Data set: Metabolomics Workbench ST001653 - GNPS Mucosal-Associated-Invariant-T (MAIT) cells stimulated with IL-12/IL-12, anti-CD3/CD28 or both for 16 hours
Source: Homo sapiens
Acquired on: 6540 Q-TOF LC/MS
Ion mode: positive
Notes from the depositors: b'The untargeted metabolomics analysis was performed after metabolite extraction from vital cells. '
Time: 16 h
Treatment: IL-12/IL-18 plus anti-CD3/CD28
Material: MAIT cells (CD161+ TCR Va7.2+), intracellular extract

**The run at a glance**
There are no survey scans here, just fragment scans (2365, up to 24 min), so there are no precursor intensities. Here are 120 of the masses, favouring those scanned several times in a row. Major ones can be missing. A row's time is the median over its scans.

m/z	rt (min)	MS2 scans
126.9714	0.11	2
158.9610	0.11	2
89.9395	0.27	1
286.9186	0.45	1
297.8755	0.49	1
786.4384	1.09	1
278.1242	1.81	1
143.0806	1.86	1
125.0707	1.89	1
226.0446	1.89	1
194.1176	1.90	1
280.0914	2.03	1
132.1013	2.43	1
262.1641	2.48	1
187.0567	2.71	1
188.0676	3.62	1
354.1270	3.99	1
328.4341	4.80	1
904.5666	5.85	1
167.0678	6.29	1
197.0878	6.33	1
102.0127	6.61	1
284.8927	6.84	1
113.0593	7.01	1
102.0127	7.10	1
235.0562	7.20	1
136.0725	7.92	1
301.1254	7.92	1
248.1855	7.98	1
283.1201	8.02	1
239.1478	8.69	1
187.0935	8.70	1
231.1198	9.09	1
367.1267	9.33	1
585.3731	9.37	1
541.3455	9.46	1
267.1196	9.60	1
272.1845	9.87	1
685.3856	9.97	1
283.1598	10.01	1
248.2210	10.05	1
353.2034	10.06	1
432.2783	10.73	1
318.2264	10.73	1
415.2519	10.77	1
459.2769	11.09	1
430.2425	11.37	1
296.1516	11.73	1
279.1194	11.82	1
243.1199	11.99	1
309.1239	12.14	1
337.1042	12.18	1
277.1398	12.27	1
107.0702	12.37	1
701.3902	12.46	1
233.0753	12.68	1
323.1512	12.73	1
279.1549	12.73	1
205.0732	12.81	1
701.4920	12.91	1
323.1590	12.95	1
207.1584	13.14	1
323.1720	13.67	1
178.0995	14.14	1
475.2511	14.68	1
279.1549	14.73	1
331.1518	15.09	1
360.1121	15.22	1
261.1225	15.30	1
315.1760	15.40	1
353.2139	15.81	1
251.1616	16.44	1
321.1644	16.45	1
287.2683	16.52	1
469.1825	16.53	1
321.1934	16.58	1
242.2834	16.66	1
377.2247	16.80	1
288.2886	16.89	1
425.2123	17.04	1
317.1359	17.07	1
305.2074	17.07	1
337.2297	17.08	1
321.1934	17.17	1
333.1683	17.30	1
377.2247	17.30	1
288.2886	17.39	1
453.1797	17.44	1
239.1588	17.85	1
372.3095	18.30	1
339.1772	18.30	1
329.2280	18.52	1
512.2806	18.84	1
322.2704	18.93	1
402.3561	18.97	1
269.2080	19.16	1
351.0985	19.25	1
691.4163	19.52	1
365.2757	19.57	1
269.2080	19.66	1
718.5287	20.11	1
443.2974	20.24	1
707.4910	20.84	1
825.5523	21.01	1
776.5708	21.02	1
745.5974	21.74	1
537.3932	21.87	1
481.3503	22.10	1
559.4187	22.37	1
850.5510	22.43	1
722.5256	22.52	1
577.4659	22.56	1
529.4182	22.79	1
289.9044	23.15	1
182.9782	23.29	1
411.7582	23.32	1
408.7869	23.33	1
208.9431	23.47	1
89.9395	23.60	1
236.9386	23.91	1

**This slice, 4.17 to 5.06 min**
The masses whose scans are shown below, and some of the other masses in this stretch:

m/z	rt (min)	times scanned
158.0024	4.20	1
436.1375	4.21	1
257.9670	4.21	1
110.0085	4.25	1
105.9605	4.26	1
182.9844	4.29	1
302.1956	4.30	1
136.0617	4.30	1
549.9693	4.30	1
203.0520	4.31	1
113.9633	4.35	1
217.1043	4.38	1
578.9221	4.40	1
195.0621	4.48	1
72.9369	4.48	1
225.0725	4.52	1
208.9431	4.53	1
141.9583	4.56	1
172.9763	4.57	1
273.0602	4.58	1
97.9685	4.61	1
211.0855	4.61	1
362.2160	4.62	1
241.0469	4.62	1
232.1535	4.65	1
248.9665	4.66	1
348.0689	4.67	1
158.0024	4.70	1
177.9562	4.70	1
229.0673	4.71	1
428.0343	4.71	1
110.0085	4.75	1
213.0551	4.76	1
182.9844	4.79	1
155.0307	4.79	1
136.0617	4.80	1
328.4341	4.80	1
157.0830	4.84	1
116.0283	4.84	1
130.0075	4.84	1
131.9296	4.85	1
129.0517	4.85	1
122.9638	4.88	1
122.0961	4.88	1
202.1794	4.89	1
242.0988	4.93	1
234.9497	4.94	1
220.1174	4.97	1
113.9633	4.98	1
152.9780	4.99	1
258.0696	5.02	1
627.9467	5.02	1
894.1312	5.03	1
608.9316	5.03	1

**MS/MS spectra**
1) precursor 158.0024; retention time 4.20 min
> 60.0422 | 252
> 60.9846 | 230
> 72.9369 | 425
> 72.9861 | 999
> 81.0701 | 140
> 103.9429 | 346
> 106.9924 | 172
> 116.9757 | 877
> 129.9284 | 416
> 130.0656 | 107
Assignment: Likely inorganic or metal-containing ion. (p = 0.65)

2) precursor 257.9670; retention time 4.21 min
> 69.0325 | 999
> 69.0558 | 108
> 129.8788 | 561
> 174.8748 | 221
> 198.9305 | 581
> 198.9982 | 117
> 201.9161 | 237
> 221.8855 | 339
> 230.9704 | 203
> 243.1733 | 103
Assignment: Likely inorganic or metal-containing ion. (p = 0.65)

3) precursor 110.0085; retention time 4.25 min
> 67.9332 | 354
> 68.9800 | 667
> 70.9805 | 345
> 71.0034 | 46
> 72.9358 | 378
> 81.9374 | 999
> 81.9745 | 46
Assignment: Likely inorganic or metal-containing ion. A better scan would help confirm this. (p = 0.78)

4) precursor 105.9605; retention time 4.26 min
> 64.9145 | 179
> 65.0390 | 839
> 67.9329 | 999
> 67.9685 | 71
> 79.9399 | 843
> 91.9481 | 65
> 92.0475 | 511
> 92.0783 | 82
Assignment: Likely inorganic or metal-containing ion. (p = 0.65)

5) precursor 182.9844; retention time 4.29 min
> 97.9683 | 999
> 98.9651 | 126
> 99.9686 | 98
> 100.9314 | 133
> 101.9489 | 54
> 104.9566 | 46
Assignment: Likely inorganic or metal-containing ion. (p = 0.80)

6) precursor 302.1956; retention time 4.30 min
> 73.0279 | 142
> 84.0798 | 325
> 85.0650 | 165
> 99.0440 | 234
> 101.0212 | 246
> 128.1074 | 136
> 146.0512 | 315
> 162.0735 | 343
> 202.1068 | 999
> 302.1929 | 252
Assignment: Ion C15H28NO5+, likely [M+H]+ of C15H27NO5; structure open. (p = 0.81).
Candidates for C15H27NO5 [M+H]+, with the chance of each:
- CC1(C)CC(O)CC(C)(C)N1CCOC(=O)CCC(=O)O, p=29%
- CC1(C)CC(O)CC(C)(C)N1CCOC(=O)CCOC=O, p=23%
- not listed, p=48%
Annotated peaks:
- m/z 73.0279 C3H5O2+
- m/z 84.0798 C5H10N+
- m/z 85.0650 C5H9O+
- m/z 99.0440 C5H7O2+
- m/z 128.1074 C7H14NO+ (C8H14O4 lost)
- m/z 202.1068 C9H16NO4+ (C6H12O lost)
- m/z 302.1929 C15H28NO5+ precursor

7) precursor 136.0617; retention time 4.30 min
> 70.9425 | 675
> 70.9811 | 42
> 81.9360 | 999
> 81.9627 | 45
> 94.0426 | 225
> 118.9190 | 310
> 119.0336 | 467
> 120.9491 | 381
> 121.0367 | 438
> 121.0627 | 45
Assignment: Composition C5H6N5+; not identified further. Some main peaks are unassigned, so the spectrum may be mixed.

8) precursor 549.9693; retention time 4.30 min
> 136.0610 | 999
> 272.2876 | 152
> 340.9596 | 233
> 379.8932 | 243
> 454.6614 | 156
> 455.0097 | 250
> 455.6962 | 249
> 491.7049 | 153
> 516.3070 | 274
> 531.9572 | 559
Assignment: Precursor loses H2O to 531.9572. Candidate ion formulas, none certain: C18H12BrF3N3O9+, score 0.16. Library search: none.

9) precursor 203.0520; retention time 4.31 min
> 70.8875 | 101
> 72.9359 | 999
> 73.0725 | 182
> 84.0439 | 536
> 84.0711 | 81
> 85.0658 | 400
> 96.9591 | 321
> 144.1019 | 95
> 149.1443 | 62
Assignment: No formula scored well. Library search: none.

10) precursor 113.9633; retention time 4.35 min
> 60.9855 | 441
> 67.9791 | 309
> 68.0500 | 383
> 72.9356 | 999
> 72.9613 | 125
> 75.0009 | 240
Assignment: Likely inorganic or metal-containing ion. (p = 0.80)

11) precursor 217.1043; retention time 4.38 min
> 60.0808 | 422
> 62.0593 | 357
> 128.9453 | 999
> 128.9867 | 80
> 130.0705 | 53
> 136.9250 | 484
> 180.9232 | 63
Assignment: No formula scored well. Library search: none.

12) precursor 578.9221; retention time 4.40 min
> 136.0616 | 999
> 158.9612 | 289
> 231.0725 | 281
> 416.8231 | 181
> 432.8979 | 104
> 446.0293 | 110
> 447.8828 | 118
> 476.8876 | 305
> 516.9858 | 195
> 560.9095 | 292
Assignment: Best formula C16H7BrF2N8O7 as [M+K]+; not identified further.
Annotated peaks:
- m/z 231.0725 C8H7N8O+

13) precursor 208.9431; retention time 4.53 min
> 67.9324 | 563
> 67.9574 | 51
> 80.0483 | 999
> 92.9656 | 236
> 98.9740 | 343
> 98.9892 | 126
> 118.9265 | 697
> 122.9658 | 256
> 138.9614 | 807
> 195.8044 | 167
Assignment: Likely inorganic or metal-containing ion. (p = 0.65)

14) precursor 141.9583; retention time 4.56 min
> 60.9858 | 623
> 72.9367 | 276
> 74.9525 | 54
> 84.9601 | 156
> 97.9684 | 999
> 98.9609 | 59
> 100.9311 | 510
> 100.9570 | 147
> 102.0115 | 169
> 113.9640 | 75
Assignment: Likely inorganic or metal-containing ion. (p = 0.80)

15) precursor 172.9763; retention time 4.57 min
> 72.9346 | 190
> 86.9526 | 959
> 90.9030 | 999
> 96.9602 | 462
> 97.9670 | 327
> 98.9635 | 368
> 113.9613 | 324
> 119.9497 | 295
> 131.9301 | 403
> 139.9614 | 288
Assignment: Likely inorganic or metal-containing ion. (p = 0.65)

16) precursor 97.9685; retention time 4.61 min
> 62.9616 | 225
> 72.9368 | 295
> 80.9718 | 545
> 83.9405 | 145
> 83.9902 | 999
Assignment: Likely inorganic or metal-containing ion. (p = 0.65)

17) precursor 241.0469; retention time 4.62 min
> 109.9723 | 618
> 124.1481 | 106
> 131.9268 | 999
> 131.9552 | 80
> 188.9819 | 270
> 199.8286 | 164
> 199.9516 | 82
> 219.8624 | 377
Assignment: Likely inorganic or metal-containing ion. (p = 0.65)

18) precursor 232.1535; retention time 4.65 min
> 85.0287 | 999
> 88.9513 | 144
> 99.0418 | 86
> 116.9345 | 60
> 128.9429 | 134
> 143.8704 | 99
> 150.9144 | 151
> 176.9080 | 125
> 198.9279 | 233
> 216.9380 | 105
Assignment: Tentative composition C11H22NO4+. (p = 0.70).
Annotated peaks:
- m/z 85.0287 C4H5O2+ (C7H17NO2 lost)

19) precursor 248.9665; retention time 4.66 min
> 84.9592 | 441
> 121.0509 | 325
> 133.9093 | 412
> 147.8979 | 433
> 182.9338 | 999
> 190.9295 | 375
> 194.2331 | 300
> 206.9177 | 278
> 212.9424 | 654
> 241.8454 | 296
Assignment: Likely inorganic or metal-containing ion. (p = 0.65)

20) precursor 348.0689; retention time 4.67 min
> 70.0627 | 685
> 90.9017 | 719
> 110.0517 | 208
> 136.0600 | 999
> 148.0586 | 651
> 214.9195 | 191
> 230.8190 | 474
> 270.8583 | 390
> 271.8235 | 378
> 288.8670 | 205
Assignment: Composition C10H15N5O7P+; not identified further. A better scan would help confirm this. Some main peaks are unassigned, so the spectrum may be mixed.

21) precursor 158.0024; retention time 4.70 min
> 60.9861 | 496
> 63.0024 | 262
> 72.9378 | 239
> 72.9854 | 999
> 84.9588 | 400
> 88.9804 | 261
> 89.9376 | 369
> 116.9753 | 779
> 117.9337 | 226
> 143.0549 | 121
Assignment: Likely inorganic or metal-containing ion. (p = 0.80)

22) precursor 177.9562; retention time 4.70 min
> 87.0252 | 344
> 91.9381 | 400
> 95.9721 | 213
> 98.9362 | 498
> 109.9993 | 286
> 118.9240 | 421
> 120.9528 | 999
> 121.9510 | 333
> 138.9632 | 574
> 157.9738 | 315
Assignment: Likely inorganic or metal-containing ion. (p = 0.65)

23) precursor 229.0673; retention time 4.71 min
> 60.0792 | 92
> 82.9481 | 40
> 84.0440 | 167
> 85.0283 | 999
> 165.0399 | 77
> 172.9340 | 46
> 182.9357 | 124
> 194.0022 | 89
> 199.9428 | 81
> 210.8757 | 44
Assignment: No formula scored well. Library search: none.

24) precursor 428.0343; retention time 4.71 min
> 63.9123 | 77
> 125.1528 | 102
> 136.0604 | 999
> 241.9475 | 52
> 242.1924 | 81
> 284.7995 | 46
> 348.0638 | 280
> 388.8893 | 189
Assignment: [M+H]+ of C10H15N5O10P2; a weak lead is Adenosine 5'-diphosphate, Nc1ncnc2c1ncn2C1OC(COP(=O)(O)OP(=O)(O)O)C(O)C1O or something close to it. (p = 0.65).
Candidates for C10H15N5O10P2 [M+H]+, with the chance of each:
- Adenosine 5'-diphosphate, Nc1ncnc2c1ncn2C1OC(COP(=O)(O)OP(=O)(O)O)C(O)C1O, p=47%
- not listed, p=53%
Annotated peaks:
- m/z 136.0604 C4H10NO4+

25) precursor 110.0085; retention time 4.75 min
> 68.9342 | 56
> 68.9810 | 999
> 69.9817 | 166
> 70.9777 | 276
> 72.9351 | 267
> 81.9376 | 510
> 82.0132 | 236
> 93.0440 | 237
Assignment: Likely inorganic or metal-containing ion. A better scan would help confirm this. (p = 0.78)

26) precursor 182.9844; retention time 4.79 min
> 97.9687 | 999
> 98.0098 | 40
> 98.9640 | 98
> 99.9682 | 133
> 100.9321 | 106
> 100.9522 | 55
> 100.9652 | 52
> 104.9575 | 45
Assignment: Likely inorganic or metal-containing ion. (p = 0.80)

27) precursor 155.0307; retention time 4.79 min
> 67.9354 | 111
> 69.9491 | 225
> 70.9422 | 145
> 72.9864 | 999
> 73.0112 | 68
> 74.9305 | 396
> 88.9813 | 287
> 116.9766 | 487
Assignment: Likely inorganic or metal-containing ion. (p = 0.65)

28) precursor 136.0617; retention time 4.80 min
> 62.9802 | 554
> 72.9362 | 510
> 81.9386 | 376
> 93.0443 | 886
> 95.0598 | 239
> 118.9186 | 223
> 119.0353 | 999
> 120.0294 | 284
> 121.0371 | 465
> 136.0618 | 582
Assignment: Composition C5H6N5+; not identified further.

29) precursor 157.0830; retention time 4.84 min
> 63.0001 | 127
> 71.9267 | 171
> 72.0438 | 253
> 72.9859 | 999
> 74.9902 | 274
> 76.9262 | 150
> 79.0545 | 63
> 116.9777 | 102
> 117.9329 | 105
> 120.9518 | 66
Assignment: Likely inorganic or metal-containing ion. A better scan would help confirm this. (p = 0.76)

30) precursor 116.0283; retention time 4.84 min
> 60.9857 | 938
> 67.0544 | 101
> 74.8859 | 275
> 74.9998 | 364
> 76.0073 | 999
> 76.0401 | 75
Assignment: No formula scored well. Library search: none.

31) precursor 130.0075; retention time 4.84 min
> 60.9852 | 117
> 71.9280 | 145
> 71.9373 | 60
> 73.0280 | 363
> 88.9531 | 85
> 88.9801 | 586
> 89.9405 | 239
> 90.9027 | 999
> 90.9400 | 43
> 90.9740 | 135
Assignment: Likely inorganic or metal-containing ion. (p = 0.80)

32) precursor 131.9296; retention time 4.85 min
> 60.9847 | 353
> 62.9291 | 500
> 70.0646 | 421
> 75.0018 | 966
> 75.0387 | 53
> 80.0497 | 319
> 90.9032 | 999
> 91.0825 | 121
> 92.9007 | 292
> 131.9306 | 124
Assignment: Likely inorganic or metal-containing ion. (p = 0.80)

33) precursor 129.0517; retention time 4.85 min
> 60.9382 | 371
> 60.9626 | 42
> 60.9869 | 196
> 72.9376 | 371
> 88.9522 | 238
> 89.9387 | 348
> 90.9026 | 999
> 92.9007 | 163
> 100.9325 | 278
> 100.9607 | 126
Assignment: Likely inorganic or metal-containing ion. A better scan would help confirm this. (p = 0.77)

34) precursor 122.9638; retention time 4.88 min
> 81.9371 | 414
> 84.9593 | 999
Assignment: Likely inorganic or metal-containing ion. (p = 0.80)

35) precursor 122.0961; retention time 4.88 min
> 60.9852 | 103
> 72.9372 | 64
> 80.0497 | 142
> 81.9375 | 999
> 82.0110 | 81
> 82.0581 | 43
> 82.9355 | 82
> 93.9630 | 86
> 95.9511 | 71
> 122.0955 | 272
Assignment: Likely inorganic or metal-containing ion. (p = 0.80)

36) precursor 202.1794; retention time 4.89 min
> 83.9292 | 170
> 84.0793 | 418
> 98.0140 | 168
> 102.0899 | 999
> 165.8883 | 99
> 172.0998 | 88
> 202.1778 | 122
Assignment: Tentative composition C11H24NO2+.

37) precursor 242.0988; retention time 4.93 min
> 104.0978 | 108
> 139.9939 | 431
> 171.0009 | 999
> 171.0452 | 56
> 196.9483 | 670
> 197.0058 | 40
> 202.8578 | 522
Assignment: Composition C9H17NNaO5+; not identified further. This ion alone may not settle the call. Some main peaks are unassigned, so the spectrum may be mixed.

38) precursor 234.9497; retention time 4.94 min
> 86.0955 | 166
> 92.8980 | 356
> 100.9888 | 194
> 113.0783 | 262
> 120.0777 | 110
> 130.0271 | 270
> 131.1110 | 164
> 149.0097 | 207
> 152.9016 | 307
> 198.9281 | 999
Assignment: Precursor loses 2 H2O to 198.9281. No formula scored well. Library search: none.

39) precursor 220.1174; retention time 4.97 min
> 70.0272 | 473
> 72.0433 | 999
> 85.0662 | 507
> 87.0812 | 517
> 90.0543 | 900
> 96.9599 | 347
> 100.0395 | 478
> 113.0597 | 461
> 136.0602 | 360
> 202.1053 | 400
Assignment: Composition C9H18NO5+; not identified further.

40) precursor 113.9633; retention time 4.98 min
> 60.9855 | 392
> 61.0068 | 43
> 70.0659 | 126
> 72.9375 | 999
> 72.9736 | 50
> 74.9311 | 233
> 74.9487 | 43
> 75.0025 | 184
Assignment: Likely inorganic or metal-containing ion. (p = 0.80)

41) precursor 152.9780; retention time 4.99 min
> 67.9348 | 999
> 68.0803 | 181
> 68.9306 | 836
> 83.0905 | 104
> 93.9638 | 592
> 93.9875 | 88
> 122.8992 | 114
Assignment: Likely inorganic or metal-containing ion. (p = 0.65)

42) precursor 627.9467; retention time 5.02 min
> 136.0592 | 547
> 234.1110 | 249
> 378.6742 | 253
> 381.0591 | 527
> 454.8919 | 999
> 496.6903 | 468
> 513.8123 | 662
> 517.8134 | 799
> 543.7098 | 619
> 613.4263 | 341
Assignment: Likely inorganic or metal-containing ion. (p = 0.65)

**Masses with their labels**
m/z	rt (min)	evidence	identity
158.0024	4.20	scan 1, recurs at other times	probably an inorganic or metal-containing ion (perhaps background, or a peak's tail)
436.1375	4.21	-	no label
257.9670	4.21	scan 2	probably an inorganic or metal-containing ion
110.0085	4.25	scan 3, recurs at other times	probably an inorganic or metal-containing ion (perhaps background, or a peak's tail)
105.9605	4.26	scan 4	probably an inorganic or metal-containing ion
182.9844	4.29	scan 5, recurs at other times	probably an inorganic or metal-containing ion (perhaps background, or a peak's tail)
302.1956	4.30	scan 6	probably C15H27NO5 [M+H]+
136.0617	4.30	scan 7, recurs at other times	probably C5H6N5+ (the spectrum may be mixed) (perhaps background, or a peak's tail)
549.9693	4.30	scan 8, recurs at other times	no label (perhaps background, or a peak's tail)
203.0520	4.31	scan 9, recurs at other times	no label (perhaps background, or a peak's tail)
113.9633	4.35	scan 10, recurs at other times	probably an inorganic or metal-containing ion (perhaps background, or a peak's tail)
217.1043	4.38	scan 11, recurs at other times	no label (perhaps background, or a peak's tail)
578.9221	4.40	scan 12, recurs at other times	probably C16H7BrF2N8O7 [M+K]+ (perhaps background, or a peak's tail)
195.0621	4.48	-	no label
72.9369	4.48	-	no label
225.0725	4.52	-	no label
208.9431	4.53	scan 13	probably an inorganic or metal-containing ion
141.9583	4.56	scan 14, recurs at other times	probably an inorganic or metal-containing ion (perhaps background, or a peak's tail)
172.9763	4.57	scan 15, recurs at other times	probably an inorganic or metal-containing ion (perhaps background, or a peak's tail)
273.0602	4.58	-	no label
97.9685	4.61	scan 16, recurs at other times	probably an inorganic or metal-containing ion (perhaps background, or a peak's tail)
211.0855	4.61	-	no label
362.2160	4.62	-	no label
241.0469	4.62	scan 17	probably an inorganic or metal-containing ion
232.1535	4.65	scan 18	tentatively C11H22NO4+
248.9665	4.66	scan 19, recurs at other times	probably an inorganic or metal-containing ion (perhaps background, or a peak's tail)
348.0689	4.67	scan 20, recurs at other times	probably C10H15N5O7P+ (the spectrum may be mixed) (perhaps background, or a peak's tail)
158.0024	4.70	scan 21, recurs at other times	probably an inorganic or metal-containing ion (perhaps background, or a peak's tail)
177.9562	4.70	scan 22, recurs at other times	probably an inorganic or metal-containing ion (perhaps background, or a peak's tail)
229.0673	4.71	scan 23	no label
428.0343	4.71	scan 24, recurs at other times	tentatively Adenosine 5'-diphosphate or an isomer, C10H15N5O10P2 [M+H]+ (perhaps background, or a peak's tail)
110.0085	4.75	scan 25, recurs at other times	probably an inorganic or metal-containing ion (perhaps background, or a peak's tail)
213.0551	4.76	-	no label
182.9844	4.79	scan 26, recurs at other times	probably an inorganic or metal-containing ion (perhaps background, or a peak's tail)
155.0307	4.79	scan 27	probably an inorganic or metal-containing ion
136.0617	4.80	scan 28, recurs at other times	probably C5H6N5+ (perhaps background, or a peak's tail)
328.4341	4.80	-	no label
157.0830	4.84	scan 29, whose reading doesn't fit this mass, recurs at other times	no label (perhaps background, or a peak's tail)
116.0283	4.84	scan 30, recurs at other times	no label (perhaps background, or a peak's tail)
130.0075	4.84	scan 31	probably an inorganic or metal-containing ion
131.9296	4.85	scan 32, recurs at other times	probably an inorganic or metal-containing ion (perhaps background, or a peak's tail)
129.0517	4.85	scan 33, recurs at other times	probably an inorganic or metal-containing ion (perhaps background, or a peak's tail)
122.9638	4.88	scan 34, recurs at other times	probably an inorganic or metal-containing ion (perhaps background, or a peak's tail)
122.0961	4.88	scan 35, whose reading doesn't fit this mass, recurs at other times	no label (perhaps background, or a peak's tail)
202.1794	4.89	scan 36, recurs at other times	tentatively C11H24NO2+ (perhaps background, or a peak's tail)
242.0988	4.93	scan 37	probably C9H17NNaO5+ (the spectrum may be mixed)
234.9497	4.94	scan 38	no label
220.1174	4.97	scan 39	probably C9H18NO5+
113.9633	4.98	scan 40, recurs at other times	probably an inorganic or metal-containing ion (perhaps background, or a peak's tail)
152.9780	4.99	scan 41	probably an inorganic or metal-containing ion
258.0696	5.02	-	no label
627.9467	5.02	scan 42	probably an inorganic or metal-containing ion
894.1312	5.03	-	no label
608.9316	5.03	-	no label